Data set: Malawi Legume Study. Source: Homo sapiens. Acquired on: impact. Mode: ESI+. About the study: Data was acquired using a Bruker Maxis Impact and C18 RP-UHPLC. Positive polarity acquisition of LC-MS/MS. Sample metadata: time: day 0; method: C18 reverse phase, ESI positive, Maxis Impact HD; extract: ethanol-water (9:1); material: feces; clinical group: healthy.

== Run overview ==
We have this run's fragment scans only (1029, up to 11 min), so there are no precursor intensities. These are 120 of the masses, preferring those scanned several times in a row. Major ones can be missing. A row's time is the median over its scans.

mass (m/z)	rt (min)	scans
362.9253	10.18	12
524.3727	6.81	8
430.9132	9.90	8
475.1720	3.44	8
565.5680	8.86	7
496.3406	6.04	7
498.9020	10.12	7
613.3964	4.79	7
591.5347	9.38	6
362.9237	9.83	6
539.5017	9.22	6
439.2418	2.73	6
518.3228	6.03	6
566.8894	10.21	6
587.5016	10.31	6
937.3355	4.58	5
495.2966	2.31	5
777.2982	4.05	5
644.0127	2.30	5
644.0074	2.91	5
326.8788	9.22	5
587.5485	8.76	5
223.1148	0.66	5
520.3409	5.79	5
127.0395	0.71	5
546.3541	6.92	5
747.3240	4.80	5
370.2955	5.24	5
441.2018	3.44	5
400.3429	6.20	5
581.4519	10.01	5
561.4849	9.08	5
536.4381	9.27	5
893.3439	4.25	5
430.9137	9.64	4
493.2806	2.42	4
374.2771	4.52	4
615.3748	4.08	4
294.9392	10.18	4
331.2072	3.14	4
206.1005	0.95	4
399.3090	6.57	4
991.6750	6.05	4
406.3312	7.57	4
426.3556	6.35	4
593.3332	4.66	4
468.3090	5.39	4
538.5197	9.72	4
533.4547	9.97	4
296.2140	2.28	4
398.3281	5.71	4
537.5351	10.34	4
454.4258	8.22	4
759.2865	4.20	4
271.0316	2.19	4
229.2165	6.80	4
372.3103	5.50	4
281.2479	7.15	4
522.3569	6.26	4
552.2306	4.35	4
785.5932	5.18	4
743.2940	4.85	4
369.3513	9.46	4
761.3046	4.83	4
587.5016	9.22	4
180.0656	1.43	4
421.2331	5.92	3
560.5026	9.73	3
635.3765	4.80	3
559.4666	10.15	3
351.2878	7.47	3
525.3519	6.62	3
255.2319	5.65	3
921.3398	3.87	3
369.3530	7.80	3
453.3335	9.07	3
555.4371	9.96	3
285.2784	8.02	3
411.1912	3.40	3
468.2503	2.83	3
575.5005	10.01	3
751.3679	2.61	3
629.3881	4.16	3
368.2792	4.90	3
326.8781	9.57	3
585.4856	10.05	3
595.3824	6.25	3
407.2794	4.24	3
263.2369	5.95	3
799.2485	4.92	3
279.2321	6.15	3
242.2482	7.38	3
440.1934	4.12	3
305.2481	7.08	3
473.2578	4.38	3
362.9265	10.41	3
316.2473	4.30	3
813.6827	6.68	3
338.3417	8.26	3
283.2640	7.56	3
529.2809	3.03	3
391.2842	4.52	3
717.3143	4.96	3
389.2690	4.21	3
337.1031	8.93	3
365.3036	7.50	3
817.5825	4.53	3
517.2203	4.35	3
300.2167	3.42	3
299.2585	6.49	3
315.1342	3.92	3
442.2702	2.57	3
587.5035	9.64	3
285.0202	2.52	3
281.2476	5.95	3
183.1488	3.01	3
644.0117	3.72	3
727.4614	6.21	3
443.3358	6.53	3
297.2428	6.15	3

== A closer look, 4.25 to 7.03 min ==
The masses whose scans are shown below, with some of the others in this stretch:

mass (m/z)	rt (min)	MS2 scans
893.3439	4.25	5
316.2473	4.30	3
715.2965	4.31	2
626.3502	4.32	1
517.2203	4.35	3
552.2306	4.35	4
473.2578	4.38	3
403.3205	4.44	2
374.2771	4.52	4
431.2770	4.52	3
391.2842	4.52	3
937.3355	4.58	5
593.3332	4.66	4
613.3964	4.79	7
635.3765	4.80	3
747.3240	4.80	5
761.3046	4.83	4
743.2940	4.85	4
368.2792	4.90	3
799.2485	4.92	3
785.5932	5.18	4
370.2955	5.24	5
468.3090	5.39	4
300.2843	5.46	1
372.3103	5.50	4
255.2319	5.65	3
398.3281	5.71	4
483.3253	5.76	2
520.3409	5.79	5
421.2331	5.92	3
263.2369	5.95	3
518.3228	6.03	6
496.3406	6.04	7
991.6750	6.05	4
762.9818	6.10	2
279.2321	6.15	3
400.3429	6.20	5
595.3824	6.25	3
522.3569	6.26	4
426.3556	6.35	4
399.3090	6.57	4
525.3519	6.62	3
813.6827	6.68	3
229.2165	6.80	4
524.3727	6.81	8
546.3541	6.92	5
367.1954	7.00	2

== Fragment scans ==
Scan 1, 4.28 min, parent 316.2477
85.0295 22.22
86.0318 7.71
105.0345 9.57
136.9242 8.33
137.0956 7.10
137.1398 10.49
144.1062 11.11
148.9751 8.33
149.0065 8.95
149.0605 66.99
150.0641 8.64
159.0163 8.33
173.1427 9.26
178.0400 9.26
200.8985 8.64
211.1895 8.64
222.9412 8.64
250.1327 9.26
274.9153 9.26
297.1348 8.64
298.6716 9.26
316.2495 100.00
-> Ion formula probably C17H34NO4+.

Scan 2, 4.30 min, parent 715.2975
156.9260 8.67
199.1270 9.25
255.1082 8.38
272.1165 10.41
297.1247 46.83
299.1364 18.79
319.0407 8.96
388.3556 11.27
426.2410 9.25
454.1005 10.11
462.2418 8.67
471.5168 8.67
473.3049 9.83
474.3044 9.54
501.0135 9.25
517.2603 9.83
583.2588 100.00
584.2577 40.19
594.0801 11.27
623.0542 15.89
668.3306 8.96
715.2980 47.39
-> Ion C38H43N4O10+, likely [M+H]+ of C38H42N4O10; structure open. A better scan would help confirm this.
Peak formulas, by exact mass:
  297.1247 = C17H17N2O3+
  583.2588 = C33H35N4O6+ (C5H8O4 lost)
  715.2980 = C38H43N4O10+ precursor

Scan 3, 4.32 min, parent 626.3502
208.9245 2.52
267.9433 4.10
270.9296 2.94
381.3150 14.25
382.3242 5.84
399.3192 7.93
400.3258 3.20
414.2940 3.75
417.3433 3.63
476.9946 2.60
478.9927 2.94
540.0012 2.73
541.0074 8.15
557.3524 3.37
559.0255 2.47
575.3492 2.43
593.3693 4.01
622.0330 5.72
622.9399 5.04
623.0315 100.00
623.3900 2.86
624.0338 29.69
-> Ion formula probably C32H52NO11+. Much of the strong signal is not assigned to this ion.

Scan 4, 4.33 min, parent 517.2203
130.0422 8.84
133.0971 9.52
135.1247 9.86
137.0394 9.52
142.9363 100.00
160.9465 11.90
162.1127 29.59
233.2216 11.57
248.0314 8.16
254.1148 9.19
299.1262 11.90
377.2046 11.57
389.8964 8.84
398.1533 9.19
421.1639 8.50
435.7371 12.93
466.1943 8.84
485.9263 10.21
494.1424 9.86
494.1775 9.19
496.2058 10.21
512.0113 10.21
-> Formula: undetermined. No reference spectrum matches.

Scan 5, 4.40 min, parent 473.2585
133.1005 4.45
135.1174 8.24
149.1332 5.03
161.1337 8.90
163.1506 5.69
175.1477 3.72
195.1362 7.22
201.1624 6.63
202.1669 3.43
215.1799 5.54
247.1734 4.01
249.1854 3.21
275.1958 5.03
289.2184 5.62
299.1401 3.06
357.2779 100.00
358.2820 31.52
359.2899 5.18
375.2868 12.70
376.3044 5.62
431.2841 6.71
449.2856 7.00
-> Composition C24H41O7S+; not identified further. A better scan would help confirm this. Much of the strong signal is not assigned to this ion.

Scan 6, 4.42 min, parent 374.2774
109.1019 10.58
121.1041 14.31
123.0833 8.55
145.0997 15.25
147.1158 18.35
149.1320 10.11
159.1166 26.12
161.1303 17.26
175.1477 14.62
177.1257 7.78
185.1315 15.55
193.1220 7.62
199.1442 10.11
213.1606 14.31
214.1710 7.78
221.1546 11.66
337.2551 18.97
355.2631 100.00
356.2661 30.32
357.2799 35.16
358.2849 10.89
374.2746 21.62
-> Low-mass fragments fit 109.1019 C8H13+. Formula: undetermined. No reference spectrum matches.

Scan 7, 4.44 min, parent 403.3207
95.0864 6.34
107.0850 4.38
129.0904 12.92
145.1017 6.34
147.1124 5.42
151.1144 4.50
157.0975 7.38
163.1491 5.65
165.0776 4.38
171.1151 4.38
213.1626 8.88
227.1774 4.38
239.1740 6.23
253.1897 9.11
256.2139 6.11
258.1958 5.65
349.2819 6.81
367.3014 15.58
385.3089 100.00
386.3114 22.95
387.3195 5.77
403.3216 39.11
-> Ion C26H43O3+, likely [M+H]+ of C26H42O3; structure open.
Peak formulas, by exact mass:
  95.0864 = C7H11+
  107.0850 = C8H11+
  129.0904 = C7H13O2+
  145.1017 = C11H13+
  163.1491 = C12H19+
  213.1626 = C16H21+ (C10H22O3 lost)
  367.3014 = C26H39O+ (2 H2O lost)
  385.3089 = C26H41O2+ (H2O lost)
  403.3216 = C26H43O3+ precursor

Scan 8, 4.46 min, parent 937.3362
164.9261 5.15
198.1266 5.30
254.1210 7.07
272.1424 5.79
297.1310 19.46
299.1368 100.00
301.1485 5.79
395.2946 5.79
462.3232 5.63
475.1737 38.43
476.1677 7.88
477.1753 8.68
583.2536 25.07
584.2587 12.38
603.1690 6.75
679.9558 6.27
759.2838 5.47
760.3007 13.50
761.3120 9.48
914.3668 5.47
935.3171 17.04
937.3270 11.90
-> Ion C45H53N4O18+, likely [M+H]+ of C45H52N4O18; structure open. Likely class: Tetrapyrroles and derivatives.
Candidates for C45H52N4O18 [M+H]+, with the chance of each:
  22% Bilirubin diglucuronide, C=CC1=C(C)C(=Cc2[nH]c(Cc3[nH]c(C=C4NC(=O)C(C)=C4C=C)c(C)c3CCC(=O)OC3OC(C(=O)O)C(O)C(O)C3O)c(CCC(=O)OC3OC(C(=O)O)C(O)C(O)C3O)c2C)NC1=O
  78% not listed
Peak formulas, by exact mass:
  198.1266 = C14H16N+
  272.1424 = C20H18N+
  297.1310 = C10H21N2O8+
  299.1368 = C12H19N4O5+
  395.2946 = C27H39O2+
  462.3232 = C27H44NO5+
  937.3270 = C45H53N4O18+ precursor

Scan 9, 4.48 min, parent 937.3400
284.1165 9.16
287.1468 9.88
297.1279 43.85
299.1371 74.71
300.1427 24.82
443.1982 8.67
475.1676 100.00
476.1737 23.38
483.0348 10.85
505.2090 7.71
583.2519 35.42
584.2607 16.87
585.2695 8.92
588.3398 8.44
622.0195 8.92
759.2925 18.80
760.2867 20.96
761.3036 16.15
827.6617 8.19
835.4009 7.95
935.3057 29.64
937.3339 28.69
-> Ion C45H53N4O18+, likely [M+H]+ of C45H52N4O18; structure open.
Candidates for C45H52N4O18 [M+H]+, with the chance of each:
  39% Bilirubin diglucuronide, C=CC1=C(C)C(=Cc2[nH]c(Cc3[nH]c(C=C4NC(=O)C(C)=C4C=C)c(C)c3CCC(=O)OC3OC(C(=O)O)C(O)C(O)C3O)c(CCC(=O)OC3OC(C(=O)O)C(O)C(O)C3O)c2C)NC1=O
  61% not listed
Peak formulas, by exact mass:
  287.1468 = C9H23N2O8+
  761.3036 = C39H45N4O12+ (C6H8O6 lost)
  937.3339 = C45H53N4O18+ precursor

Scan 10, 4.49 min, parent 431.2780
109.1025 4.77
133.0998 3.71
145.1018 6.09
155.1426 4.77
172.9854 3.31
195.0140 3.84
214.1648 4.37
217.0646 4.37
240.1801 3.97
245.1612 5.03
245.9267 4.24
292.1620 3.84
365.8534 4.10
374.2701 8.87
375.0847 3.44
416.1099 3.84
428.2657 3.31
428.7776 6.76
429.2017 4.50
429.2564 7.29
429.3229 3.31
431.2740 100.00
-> Composition C24H40NaO5+; not identified further. A better scan would help confirm this.

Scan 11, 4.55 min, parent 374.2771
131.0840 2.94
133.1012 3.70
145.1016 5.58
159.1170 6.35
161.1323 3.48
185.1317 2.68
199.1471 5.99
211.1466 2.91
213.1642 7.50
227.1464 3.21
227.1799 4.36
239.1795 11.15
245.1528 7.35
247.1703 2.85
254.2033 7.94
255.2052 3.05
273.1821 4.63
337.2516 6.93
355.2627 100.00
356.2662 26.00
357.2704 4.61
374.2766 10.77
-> Low-mass fragments fit 159.1170 C12H15+, 145.1016 C11H13+. Formula candidates: C20H37N3NaO2+, score 0.08. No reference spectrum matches.

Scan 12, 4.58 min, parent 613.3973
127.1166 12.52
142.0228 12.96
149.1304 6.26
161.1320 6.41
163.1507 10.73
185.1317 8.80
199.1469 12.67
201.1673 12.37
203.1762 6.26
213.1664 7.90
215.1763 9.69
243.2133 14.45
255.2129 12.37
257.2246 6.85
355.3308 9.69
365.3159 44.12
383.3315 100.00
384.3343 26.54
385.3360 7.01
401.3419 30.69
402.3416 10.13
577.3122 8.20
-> Ion formula probably C33H57O10+. A better scan would help confirm this.
Peak formulas, by exact mass:
  161.1320 = C12H17+
  185.1317 = C14H17+
  199.1469 = C15H19+
  255.2129 = C19H27+
  383.3315 = C27H43O+
  401.3419 = C27H45O2+

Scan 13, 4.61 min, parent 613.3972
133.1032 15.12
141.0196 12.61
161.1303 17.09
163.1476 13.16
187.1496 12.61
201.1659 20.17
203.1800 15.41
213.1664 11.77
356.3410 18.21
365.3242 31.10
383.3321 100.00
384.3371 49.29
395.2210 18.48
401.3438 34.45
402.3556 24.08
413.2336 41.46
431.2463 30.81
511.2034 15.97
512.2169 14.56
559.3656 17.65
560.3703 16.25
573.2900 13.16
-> Composition C33H57O10+; not identified further.

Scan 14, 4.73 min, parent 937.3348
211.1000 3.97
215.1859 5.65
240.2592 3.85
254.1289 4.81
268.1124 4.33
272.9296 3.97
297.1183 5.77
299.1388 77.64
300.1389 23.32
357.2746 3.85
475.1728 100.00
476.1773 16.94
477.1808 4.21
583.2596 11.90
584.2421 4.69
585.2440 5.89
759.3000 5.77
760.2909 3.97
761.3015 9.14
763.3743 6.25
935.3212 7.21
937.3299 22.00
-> [M+H]+ of C45H52N4O18; a weak lead is Bilirubin diglucuronide, C=CC1=C(C)C(=Cc2[nH]c(Cc3[nH]c(C=C4NC(=O)C(C)=C4C=C)c(C)c3CCC(=O)OC3OC(C(=O)O)C(O)C(O)C3O)c(CCC(=O)OC3OC(C(=O)O)C(O)C(O)C3O)c2C)NC1=O or something close to it. Likely class: Tetrapyrroles and derivatives.
Candidates for C45H52N4O18 [M+H]+, with the chance of each:
  30% Bilirubin diglucuronide, C=CC1=C(C)C(=Cc2[nH]c(Cc3[nH]c(C=C4NC(=O)C(C)=C4C=C)c(C)c3CCC(=O)OC3OC(C(=O)O)C(O)C(O)C3O)c(CCC(=O)OC3OC(C(=O)O)C(O)C(O)C3O)c2C)NC1=O
  4% C=CC1=C(C)C(OC(=O)C2OC(O)C(O)C(O)C2O)=NC1=Cc1[nH]c(Cc2[nH]c(C=C3N=C(OC(=O)C4OC(O)C(O)C(O)C4O)C(C=C)=C3C)c(C)c2CCC(=O)O)c(CCC(=O)O)c1C
  66% not listed
Peak formulas, by exact mass:
  215.1859 = C10H23N4O+
  254.1289 = C15H16N3O+
  299.1388 = C17H19N2O3+
  937.3299 = C45H53N4O18+ precursor

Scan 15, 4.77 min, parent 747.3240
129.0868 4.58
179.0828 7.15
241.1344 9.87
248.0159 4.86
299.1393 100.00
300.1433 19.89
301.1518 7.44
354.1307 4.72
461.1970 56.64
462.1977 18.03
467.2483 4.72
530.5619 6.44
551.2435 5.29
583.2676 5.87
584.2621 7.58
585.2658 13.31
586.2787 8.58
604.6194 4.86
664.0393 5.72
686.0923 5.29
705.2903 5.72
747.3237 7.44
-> Ion formula probably C39H47N4O11+.
Candidates for C39H46N4O11 [M+H]+, with the chance of each:
  39% C=CC1=C(C)C(=Cc2[nH]c(Cc3[nH]c(C=C4NC(=O)C(C)=C4C=C)c(C)c3CCC(=O)OCC3OC(O)C(O)C(O)C3O)c(CCC(=O)O)c2C)NC1=O
  8% C=CC1=C(C)C(=Cc2[nH]c(Cc3[nH]c(C=C4NC(=O)C(C)=C4C=C)c(C)c3CCC(=O)O)c(CCC(=O)OC3OC(CO)C(O)C(O)C3O)c2C)NC1=O
  53% not listed
Peak formulas, by exact mass:
  179.0828 = C9H11N2O2+
  241.1344 = C15H17N2O+
  248.0159 = C6H6N3O8+
  299.1393 = C17H19N2O3+
  585.2658 = C32H41O10+ (C7H6N4O lost)
  747.3237 = C39H47N4O11+ precursor

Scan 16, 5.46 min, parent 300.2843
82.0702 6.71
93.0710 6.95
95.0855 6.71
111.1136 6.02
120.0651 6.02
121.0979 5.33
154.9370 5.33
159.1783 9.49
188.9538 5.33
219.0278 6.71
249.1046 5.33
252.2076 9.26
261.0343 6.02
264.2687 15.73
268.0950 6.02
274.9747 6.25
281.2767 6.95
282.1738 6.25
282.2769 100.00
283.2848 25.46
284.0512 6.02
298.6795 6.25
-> Low-mass fragments fit 95.0855 C7H11+, 93.0710 C7H9+. Formula: undetermined. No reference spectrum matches.

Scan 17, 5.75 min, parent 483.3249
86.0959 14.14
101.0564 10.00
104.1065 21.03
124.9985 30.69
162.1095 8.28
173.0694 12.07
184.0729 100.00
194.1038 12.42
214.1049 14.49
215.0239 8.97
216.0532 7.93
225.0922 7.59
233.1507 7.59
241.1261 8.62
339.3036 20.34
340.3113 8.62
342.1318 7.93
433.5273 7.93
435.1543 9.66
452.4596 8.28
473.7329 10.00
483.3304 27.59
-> Low-mass fragments fit 104.1065 C5H14NO+, 86.0959 C5H12N+. Often a marker: 104.1065 (choline); isomers are possible. Formula: undetermined. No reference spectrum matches.

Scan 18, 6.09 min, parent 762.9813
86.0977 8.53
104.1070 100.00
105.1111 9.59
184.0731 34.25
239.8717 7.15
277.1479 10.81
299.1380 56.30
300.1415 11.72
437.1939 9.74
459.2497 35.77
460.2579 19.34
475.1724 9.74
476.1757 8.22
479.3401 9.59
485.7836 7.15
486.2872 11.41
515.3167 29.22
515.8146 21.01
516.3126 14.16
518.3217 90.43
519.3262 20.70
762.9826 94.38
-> Low-mass fragments fit 104.1070 C5H14NO+, 86.0977 C5H12N+. Often a marker: 104.1070 (choline); isomers are possible. Formula: undetermined. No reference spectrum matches.

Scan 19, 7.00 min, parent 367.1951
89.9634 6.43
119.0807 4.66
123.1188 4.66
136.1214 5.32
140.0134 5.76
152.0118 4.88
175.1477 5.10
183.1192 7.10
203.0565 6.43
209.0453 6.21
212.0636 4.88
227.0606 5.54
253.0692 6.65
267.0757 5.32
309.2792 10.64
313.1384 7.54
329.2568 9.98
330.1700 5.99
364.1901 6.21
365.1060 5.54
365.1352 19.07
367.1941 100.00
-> Low-mass fragments fit 119.0807 C4H11N2O2+. Formula: undetermined. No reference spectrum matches.

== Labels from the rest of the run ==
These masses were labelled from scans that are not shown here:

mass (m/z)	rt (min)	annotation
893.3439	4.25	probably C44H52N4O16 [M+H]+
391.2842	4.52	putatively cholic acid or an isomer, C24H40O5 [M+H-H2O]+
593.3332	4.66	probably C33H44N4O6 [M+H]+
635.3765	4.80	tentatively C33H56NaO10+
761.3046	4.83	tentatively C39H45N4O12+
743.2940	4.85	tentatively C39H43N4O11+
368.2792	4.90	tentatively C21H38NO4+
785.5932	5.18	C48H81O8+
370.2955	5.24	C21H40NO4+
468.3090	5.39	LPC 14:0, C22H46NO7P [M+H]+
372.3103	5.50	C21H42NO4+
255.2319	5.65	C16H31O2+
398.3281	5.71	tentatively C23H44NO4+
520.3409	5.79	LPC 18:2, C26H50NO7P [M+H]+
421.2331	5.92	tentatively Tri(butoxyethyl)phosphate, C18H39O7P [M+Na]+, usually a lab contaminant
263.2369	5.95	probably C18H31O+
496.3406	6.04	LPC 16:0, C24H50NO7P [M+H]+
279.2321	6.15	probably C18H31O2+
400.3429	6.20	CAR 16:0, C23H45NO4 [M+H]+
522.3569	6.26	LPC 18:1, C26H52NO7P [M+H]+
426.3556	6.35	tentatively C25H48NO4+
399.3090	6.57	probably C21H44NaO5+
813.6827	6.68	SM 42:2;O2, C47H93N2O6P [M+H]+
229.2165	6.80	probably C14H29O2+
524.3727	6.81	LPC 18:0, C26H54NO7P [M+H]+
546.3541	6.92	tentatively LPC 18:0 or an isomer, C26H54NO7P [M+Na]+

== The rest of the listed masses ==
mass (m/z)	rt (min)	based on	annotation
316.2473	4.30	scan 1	tentatively C17H34NO4+
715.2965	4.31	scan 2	probably C38H42N4O10 [M+H]+
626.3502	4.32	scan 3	tentatively C32H52NO11+ (the spectrum may be mixed)
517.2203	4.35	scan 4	unknown
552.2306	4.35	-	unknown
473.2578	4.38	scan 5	probably C24H41O7S+ (the spectrum may be mixed)
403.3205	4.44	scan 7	probably C26H42O3 [M+H]+
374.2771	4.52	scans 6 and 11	unknown
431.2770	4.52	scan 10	probably C24H40NaO5+
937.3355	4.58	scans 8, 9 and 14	tentatively Bilirubin diglucuronide or an isomer, C45H52N4O18 [M+H]+
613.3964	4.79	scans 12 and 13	tentatively C33H57O10+
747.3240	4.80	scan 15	tentatively C39H47N4O11+
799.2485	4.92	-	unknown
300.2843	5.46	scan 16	unknown
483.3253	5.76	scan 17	unknown
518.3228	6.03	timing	probably [M+Na]+ of the molecule that gives 496.3406 (LPC 16:0)
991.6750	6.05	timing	probably [2M+H]+ of the molecule that gives 496.3406 (LPC 16:0)
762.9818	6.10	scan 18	unknown
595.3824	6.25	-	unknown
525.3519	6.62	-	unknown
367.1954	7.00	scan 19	unknown

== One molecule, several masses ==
- At 6.04 min, 3 masses probably come from one molecule, LPC 16:0 (C24H50NO7P): 496.3406 [M+H]+, 518.3228 [M+Na]+ and 991.6750 [2M+H]+.